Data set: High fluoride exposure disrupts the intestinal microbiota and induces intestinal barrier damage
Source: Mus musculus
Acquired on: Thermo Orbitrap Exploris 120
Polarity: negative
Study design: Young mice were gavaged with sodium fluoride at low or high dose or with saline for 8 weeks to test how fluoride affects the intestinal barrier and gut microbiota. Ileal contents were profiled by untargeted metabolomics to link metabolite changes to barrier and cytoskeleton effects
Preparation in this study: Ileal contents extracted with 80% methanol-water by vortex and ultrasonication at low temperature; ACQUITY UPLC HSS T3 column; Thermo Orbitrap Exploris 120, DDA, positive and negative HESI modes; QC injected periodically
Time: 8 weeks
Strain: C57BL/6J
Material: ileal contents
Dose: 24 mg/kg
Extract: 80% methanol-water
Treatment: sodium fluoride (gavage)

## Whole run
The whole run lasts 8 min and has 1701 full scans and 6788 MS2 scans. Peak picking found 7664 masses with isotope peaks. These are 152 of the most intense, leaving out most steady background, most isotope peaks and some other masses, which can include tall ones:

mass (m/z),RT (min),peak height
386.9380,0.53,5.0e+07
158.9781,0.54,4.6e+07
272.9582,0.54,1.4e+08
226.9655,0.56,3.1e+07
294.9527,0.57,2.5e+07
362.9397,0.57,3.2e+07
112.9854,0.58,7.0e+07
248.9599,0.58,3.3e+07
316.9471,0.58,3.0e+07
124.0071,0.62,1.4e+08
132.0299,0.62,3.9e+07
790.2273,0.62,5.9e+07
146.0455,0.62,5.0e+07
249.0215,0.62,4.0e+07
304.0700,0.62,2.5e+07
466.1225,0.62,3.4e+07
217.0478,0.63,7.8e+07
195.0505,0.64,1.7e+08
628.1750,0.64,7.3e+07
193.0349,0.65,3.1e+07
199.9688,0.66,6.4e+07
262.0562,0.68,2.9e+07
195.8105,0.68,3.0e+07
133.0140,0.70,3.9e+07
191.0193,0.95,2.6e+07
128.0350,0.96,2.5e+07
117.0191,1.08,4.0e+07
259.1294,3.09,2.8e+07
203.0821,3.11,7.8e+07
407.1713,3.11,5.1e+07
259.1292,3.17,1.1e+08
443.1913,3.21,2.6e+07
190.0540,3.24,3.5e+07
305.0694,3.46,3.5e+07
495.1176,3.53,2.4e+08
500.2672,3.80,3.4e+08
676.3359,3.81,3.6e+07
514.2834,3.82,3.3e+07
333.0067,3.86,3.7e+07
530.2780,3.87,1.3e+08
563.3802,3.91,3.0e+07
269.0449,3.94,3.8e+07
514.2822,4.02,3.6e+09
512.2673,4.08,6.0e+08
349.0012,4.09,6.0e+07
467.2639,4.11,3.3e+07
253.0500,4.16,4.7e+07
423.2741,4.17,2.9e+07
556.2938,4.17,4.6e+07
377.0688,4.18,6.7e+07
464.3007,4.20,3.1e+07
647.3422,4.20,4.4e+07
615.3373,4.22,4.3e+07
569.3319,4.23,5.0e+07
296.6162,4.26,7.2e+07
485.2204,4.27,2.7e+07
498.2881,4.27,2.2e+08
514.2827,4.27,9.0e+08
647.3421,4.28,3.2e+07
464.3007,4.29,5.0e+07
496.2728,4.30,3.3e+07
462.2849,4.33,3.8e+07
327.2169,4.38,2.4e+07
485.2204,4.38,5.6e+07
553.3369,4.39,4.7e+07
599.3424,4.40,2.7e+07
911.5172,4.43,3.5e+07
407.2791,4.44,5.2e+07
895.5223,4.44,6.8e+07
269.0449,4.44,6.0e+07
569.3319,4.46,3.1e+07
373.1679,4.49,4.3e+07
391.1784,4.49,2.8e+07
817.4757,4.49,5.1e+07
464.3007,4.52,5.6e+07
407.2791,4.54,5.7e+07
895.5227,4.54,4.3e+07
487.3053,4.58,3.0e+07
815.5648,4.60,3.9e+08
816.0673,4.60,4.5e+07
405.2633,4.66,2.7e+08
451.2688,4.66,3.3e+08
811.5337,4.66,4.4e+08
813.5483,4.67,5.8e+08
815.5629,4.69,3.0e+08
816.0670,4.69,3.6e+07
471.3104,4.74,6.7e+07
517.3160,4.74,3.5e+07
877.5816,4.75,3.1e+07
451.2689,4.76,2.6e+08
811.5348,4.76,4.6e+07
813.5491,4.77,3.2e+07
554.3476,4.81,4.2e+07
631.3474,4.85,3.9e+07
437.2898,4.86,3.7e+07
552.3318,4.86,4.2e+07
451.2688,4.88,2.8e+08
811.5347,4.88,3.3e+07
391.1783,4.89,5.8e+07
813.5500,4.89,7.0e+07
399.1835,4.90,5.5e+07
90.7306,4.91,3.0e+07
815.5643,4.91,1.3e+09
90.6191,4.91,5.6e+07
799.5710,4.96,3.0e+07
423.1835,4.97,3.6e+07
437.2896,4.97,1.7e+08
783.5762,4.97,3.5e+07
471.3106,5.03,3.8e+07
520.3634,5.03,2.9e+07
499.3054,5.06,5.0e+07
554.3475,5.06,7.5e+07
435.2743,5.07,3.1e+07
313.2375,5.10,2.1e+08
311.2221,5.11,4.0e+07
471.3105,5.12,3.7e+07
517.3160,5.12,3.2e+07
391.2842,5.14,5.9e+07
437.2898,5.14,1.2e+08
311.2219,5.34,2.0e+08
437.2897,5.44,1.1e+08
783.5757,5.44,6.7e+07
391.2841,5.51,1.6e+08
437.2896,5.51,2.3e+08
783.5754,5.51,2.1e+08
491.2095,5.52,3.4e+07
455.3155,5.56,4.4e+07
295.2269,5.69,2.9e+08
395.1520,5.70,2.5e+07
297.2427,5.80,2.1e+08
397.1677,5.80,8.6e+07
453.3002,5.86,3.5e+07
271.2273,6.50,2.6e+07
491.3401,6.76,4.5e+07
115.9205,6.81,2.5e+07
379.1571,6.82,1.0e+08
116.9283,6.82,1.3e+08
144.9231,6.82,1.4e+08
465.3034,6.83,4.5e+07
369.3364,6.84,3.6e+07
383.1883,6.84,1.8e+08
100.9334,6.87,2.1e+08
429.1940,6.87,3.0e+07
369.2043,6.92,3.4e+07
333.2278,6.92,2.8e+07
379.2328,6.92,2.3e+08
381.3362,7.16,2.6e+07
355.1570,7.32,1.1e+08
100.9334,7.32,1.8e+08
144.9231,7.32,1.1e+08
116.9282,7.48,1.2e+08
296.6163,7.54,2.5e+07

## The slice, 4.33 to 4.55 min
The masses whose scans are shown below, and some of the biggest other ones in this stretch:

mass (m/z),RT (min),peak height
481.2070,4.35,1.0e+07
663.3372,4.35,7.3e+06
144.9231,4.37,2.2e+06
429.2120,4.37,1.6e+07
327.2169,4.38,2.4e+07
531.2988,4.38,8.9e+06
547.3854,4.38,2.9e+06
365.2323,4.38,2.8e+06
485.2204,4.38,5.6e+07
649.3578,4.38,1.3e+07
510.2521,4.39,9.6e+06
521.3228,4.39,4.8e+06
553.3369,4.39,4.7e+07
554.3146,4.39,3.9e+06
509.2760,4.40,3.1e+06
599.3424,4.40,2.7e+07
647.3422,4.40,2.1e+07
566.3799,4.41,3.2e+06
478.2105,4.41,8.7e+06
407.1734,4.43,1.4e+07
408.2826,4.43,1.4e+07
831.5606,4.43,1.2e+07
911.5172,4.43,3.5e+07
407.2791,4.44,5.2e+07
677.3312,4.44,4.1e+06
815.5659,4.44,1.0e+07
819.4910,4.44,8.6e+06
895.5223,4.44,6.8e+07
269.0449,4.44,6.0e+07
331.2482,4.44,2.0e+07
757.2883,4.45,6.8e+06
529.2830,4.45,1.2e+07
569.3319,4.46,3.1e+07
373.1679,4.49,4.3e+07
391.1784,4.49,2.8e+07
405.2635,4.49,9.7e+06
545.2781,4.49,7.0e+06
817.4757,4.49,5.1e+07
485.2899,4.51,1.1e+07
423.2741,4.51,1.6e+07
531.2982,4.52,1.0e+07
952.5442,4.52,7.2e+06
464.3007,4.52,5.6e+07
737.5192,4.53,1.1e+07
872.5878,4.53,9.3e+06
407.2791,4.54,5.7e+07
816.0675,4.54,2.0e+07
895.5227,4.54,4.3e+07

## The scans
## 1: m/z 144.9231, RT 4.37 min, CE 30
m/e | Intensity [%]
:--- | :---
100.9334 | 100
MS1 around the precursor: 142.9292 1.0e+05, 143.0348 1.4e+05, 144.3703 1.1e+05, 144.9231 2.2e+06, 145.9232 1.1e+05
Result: Reads as inorganic or metal-containing ion. (p = 0.80)

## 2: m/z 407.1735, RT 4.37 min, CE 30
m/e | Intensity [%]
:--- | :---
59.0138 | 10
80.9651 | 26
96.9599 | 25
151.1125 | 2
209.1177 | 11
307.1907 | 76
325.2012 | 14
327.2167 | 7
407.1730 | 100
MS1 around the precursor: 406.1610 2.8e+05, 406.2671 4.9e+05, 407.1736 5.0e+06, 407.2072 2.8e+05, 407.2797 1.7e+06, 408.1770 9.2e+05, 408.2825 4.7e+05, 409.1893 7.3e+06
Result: Likely formula C18H32O8S ([M-H]-, ion C18H31O8S-). (p = 0.86).
Assigned peaks: m/z 407.1730 precursor; m/z 327.2167 C18H31O5- (loss of SO3); m/z 325.2012 C18H29O5- (loss of H2O3S); m/z 307.1907 C18H27O4-; m/z 209.1177 C12H17O3-; m/z 96.9599 HO4S-; m/z 80.9651 HO3S-; m/z 59.0138 C2H3O2-

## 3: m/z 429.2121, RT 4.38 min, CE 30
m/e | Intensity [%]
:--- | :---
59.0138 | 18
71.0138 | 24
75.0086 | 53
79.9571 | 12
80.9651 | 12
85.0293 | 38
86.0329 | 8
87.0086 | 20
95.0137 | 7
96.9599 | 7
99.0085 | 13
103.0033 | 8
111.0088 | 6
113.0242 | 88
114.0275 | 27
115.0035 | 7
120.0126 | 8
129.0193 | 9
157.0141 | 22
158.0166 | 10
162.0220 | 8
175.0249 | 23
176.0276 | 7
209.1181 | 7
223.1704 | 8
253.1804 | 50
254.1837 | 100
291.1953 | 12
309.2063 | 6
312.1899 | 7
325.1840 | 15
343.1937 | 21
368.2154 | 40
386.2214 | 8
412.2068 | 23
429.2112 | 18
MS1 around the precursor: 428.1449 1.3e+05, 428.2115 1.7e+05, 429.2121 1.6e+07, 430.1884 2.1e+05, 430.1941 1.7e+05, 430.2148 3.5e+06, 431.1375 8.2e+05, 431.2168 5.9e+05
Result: Likely formula C21H34O9 ([M-H]-, ion C21H33O9-). (p = 0.92).
Assigned peaks: m/z 429.2112 precursor; m/z 309.2063 C18H29O4-; m/z 291.1953 C18H27O3-; m/z 253.1804 C15H25O3-; m/z 223.1704 C14H23O2-; m/z 209.1181 C12H17O3-; m/z 175.0249 C6H7O6-; m/z 157.0141 C6H5O5-; m/z 129.0193 C5H5O4-; m/z 115.0035 C4H3O4-; m/z 113.0242 C5H5O3-; m/z 111.0088 C5H3O3-; m/z 103.0033 C3H3O4-; m/z 99.0085 C4H3O3-; m/z 95.0137 C5H3O2-; m/z 87.0086 C3H3O3-; m/z 85.0293 C4H5O2-; m/z 75.0086 C2H3O3-; m/z 71.0138 C3H3O2-; m/z 59.0138 C2H3O2-

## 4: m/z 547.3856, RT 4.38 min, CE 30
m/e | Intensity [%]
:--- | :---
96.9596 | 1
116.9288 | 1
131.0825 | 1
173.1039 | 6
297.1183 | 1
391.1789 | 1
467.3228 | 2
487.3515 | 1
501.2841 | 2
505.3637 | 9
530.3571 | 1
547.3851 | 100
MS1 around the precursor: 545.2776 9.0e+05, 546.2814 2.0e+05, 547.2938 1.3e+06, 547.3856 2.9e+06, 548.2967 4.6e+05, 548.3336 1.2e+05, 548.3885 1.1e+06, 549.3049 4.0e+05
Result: Likely Arg-UDCA, CC(CCC(=O)NC(CCCNC(=N)N)C(=O)O)C1CCC2C3C(O)CC4CC(O)CCC4(C)C3CCC12C or a close isomer (C30H52N4O5, [M-H]-). (p = 0.89).
Assigned peaks: m/z 547.3851 precursor; m/z 505.3637 C29H49N2O5- (loss of CH2N2); m/z 467.3228 C24H43N4O5- (loss of C6H8); m/z 173.1039 C6H13N4O2-; m/z 131.0825 C5H11N2O2-

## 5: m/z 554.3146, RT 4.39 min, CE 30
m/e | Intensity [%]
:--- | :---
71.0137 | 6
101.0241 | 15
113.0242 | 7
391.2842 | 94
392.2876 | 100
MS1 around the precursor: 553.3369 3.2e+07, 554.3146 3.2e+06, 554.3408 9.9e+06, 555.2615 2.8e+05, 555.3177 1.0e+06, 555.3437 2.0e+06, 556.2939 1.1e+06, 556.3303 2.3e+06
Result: Likely formula C29H49NO7S ([M-H]-, ion C29H48NO7S-). A better scan would help confirm this. (p = 0.77) The spectrum may be mixed.
Assigned peaks: m/z 391.2842 C24H39O4-; m/z 113.0242 C5H5O3-; m/z 101.0241 C4H5O3-; m/z 71.0137 C3H3O2-

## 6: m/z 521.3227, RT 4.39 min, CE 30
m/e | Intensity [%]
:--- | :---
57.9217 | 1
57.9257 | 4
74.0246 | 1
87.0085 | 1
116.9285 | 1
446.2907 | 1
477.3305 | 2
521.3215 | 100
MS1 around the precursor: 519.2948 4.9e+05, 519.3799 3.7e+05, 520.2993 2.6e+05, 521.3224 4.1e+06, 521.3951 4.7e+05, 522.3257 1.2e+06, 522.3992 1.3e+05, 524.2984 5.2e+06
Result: Ion formula C28H45N2O7-; adduct and structure open. A better scan would help confirm this.

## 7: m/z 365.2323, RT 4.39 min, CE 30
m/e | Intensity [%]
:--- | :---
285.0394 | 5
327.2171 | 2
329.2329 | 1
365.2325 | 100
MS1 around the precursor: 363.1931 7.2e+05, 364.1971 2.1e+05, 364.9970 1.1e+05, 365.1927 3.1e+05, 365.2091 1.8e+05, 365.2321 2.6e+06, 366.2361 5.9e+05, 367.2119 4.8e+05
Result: Tentative composition C21H33O5-.

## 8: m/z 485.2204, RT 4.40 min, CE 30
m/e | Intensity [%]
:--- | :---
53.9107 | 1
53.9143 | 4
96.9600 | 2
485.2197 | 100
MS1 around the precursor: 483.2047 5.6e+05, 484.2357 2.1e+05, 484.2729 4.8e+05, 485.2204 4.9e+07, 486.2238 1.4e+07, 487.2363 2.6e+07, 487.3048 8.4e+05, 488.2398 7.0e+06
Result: Tentative composition C24H37O8S-.

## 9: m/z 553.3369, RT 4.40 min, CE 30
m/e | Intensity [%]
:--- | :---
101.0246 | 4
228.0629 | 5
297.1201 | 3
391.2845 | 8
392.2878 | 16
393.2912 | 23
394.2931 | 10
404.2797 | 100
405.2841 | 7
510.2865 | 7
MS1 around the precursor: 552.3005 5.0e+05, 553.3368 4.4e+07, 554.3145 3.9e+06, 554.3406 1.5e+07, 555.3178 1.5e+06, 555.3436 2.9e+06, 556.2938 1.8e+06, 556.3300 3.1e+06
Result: Tentative composition C30H49O9-. Another ion of the same compound would help confirm this.

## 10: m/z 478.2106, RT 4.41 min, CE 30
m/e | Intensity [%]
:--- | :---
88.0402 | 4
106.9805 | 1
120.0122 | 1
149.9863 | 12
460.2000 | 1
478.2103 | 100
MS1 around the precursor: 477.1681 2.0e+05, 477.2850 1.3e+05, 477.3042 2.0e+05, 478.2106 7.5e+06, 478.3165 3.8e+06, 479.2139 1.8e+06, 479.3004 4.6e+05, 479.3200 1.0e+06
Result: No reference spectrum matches. Candidate ion formulas, none certain: C21H36NO9S-, score 0.74. If right, neutral C21H37NO9S, [M-H]-. Assuming C21H36NO9S-: fragments: 460.2000 C21H34NO8S-, 149.9863 C3H4NO4S-, 120.0122 C3H6NO2S-, 106.9805 C2H3O3S-, 88.0402 C3H6NO2-.

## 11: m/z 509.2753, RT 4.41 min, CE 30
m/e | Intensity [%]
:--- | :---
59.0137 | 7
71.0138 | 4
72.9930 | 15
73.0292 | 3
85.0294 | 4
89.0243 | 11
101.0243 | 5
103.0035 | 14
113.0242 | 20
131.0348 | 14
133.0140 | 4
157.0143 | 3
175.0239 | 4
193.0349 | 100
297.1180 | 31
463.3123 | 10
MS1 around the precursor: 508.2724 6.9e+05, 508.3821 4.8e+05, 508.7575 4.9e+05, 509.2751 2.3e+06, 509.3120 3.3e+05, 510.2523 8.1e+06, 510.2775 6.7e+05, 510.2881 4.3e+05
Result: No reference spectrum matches. Candidate ion formulas, none certain: C27H41O9-, score 0.67. If right, neutral C27H42O9, [M-H]-. Assuming C27H41O9-: assigned ions: 297.1180 C11H21O9-, 193.0349 C6H9O7-, 175.0239 C6H7O6-, 131.0348 C5H7O4-, 113.0242 C5H5O3-, 103.0035 C3H3O4-, 101.0243 C4H5O3-, 89.0243 C3H5O3-, 72.9930 C2HO3-, 59.0137 C2H3O2-.

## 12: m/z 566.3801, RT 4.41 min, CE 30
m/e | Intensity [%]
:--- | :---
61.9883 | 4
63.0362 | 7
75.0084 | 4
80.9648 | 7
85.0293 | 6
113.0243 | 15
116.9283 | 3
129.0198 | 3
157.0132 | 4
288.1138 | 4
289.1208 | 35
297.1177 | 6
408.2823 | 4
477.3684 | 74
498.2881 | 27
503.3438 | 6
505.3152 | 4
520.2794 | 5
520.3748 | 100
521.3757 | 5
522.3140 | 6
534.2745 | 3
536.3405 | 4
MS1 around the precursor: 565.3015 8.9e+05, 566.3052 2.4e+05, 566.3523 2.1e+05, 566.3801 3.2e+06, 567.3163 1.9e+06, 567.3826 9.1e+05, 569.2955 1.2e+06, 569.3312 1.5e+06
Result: Tentative composition C30H52N3O7-. (p = 0.78). Likely class: Steroids and steroid derivatives.
Assigned peaks: m/z 520.3748 C29H50N3O5- (loss of CH2O2); m/z 477.3684 C28H49N2O4- (loss of C2H3NO3); m/z 289.1208 C18H15N3O-•; m/z 157.0132 C6H5O5-; m/z 113.0243 C5H5O3-; m/z 85.0293 C4H5O2-

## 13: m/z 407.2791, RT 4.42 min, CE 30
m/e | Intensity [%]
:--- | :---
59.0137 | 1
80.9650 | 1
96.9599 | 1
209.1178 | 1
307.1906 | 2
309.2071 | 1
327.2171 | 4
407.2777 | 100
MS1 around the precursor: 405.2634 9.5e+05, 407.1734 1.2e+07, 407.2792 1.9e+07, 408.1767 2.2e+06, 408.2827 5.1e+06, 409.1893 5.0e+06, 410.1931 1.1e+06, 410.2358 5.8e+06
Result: Ion formula C24H39O5-; adduct and structure open. A better scan would help confirm this. (p = 0.98).
Assigned peaks: m/z 407.2777 precursor; m/z 327.2171 C18H31O5- (loss of C6H8); m/z 309.2071 C18H29O4- (loss of C6H10O); m/z 307.1906 C18H27O4-; m/z 209.1178 C12H17O3-; m/z 59.0137 C2H3O2-

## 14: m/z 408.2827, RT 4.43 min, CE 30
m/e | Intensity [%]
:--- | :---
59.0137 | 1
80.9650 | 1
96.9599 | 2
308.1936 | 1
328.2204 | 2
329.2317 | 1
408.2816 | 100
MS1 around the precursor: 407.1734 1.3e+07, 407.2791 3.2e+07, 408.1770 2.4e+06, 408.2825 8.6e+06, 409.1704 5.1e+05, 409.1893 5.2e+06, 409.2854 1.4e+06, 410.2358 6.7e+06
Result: Ion formula C24H39O5-; adduct and structure open. What was isolated is the M+1 isotope of that ion.

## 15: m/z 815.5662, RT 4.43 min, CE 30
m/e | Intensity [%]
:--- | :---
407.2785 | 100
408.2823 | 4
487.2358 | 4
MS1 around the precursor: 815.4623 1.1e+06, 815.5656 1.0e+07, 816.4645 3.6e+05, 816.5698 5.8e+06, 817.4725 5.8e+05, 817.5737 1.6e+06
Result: Tentative composition C48H79O10-. (p = 0.54).
Assigned peaks: m/z 407.2785 C24H39O5-

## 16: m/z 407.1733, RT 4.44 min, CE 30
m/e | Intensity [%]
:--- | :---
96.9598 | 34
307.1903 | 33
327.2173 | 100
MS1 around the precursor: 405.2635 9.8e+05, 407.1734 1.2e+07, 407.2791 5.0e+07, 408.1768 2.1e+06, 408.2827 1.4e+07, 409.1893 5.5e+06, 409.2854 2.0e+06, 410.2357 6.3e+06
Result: Likely formula C18H32O8S ([M-H]-, ion C18H31O8S-). A better scan would help confirm this. (p = 0.81) The spectrum may be mixed.
Assigned peaks: m/z 327.2173 C18H31O5- (loss of SO3); m/z 307.1903 C18H27O4-; m/z 96.9598 HO4S-

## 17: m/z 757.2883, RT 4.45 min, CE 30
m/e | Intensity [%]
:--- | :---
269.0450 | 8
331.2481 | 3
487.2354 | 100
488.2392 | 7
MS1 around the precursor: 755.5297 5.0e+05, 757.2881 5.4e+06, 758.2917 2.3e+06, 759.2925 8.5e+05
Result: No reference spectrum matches. Candidate ion formulas, none certain: C41H46N2O10P-, score 0.09.

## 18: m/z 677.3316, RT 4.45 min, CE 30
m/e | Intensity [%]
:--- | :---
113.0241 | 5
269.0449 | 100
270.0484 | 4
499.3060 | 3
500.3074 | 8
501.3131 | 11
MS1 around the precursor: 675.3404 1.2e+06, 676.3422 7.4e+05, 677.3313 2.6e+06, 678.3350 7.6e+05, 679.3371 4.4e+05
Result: Tentative composition C39H49O10-. A better scan would help confirm this. (p = 0.79).
Assigned peaks: m/z 269.0449 C15H9O5-; m/z 113.0241 C5H5O3-

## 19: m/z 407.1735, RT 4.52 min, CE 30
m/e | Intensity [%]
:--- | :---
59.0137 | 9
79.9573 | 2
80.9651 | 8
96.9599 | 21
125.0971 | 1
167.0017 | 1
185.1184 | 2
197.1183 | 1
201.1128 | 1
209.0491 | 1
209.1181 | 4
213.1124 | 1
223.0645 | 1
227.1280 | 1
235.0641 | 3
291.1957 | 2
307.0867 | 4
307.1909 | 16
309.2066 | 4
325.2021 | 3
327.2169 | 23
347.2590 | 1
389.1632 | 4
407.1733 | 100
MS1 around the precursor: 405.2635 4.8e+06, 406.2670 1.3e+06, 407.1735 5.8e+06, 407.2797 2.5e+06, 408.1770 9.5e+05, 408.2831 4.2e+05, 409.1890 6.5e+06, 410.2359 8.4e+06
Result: Likely formula C18H32O8S ([M-H]-, ion C18H31O8S-). A better scan would help confirm this. (p = 0.81).
Assigned peaks: m/z 407.1733 precursor; m/z 389.1632 C18H29O7S- (loss of H2O); m/z 327.2169 C18H31O5- (loss of SO3); m/z 325.2021 C18H29O5- (loss of H2O3S); m/z 309.2066 C18H29O4- (loss of H2O4S); m/z 307.1909 C18H27O4-; m/z 235.0641 C9H15O5S-; m/z 227.1280 C12H19O4-; m/z 223.0645 C8H15O5S-; m/z 213.1124 C11H17O4-; m/z 209.1181 C12H17O3-; m/z 201.1128 C10H17O4-; m/z 197.1183 C11H17O3-; m/z 185.1184 C10H17O3-; m/z 125.0971 C8H13O-; m/z 96.9599 HO4S-; m/z 80.9651 HO3S-; m/z 59.0137 C2H3O2-

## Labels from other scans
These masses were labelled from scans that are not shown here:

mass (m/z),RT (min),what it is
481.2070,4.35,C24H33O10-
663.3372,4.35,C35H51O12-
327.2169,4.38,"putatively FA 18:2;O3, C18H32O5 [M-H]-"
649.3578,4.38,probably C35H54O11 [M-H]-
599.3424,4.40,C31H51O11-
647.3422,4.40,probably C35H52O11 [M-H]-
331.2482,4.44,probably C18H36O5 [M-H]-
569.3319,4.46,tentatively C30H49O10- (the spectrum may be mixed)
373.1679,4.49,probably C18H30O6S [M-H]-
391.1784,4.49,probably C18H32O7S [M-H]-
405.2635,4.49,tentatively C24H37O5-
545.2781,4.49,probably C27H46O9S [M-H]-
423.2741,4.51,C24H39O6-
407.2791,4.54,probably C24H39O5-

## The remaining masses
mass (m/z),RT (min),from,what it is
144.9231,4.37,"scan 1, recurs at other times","probably an inorganic or metal-containing ion (perhaps background, or a peak's tail)"
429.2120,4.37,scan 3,probably C21H34O9 [M-H]-
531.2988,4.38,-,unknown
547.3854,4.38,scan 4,"likely Arg-UDCA or an isomer, C30H52N4O5 [M-H]-"
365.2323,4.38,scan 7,tentatively C21H33O5-
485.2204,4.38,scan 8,tentatively C24H37O8S-
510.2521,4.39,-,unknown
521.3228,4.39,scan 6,probably C28H45N2O7-
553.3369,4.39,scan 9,tentatively C30H49O9-
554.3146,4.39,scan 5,probably C29H49NO7S [M-H]- (the spectrum may be mixed)
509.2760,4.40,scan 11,unknown
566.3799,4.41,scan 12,tentatively C30H52N3O7-
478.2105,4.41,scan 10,unknown
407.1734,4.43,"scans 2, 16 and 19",probably C18H32O8S [M-H]-
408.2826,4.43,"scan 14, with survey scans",probably an isotope peak of 407.2791
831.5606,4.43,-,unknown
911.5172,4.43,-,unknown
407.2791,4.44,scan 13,probably C24H39O5-
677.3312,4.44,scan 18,tentatively C39H49O10-
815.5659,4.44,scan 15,tentatively C48H79O10-
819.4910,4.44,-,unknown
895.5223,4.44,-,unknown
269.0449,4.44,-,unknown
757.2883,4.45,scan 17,unknown
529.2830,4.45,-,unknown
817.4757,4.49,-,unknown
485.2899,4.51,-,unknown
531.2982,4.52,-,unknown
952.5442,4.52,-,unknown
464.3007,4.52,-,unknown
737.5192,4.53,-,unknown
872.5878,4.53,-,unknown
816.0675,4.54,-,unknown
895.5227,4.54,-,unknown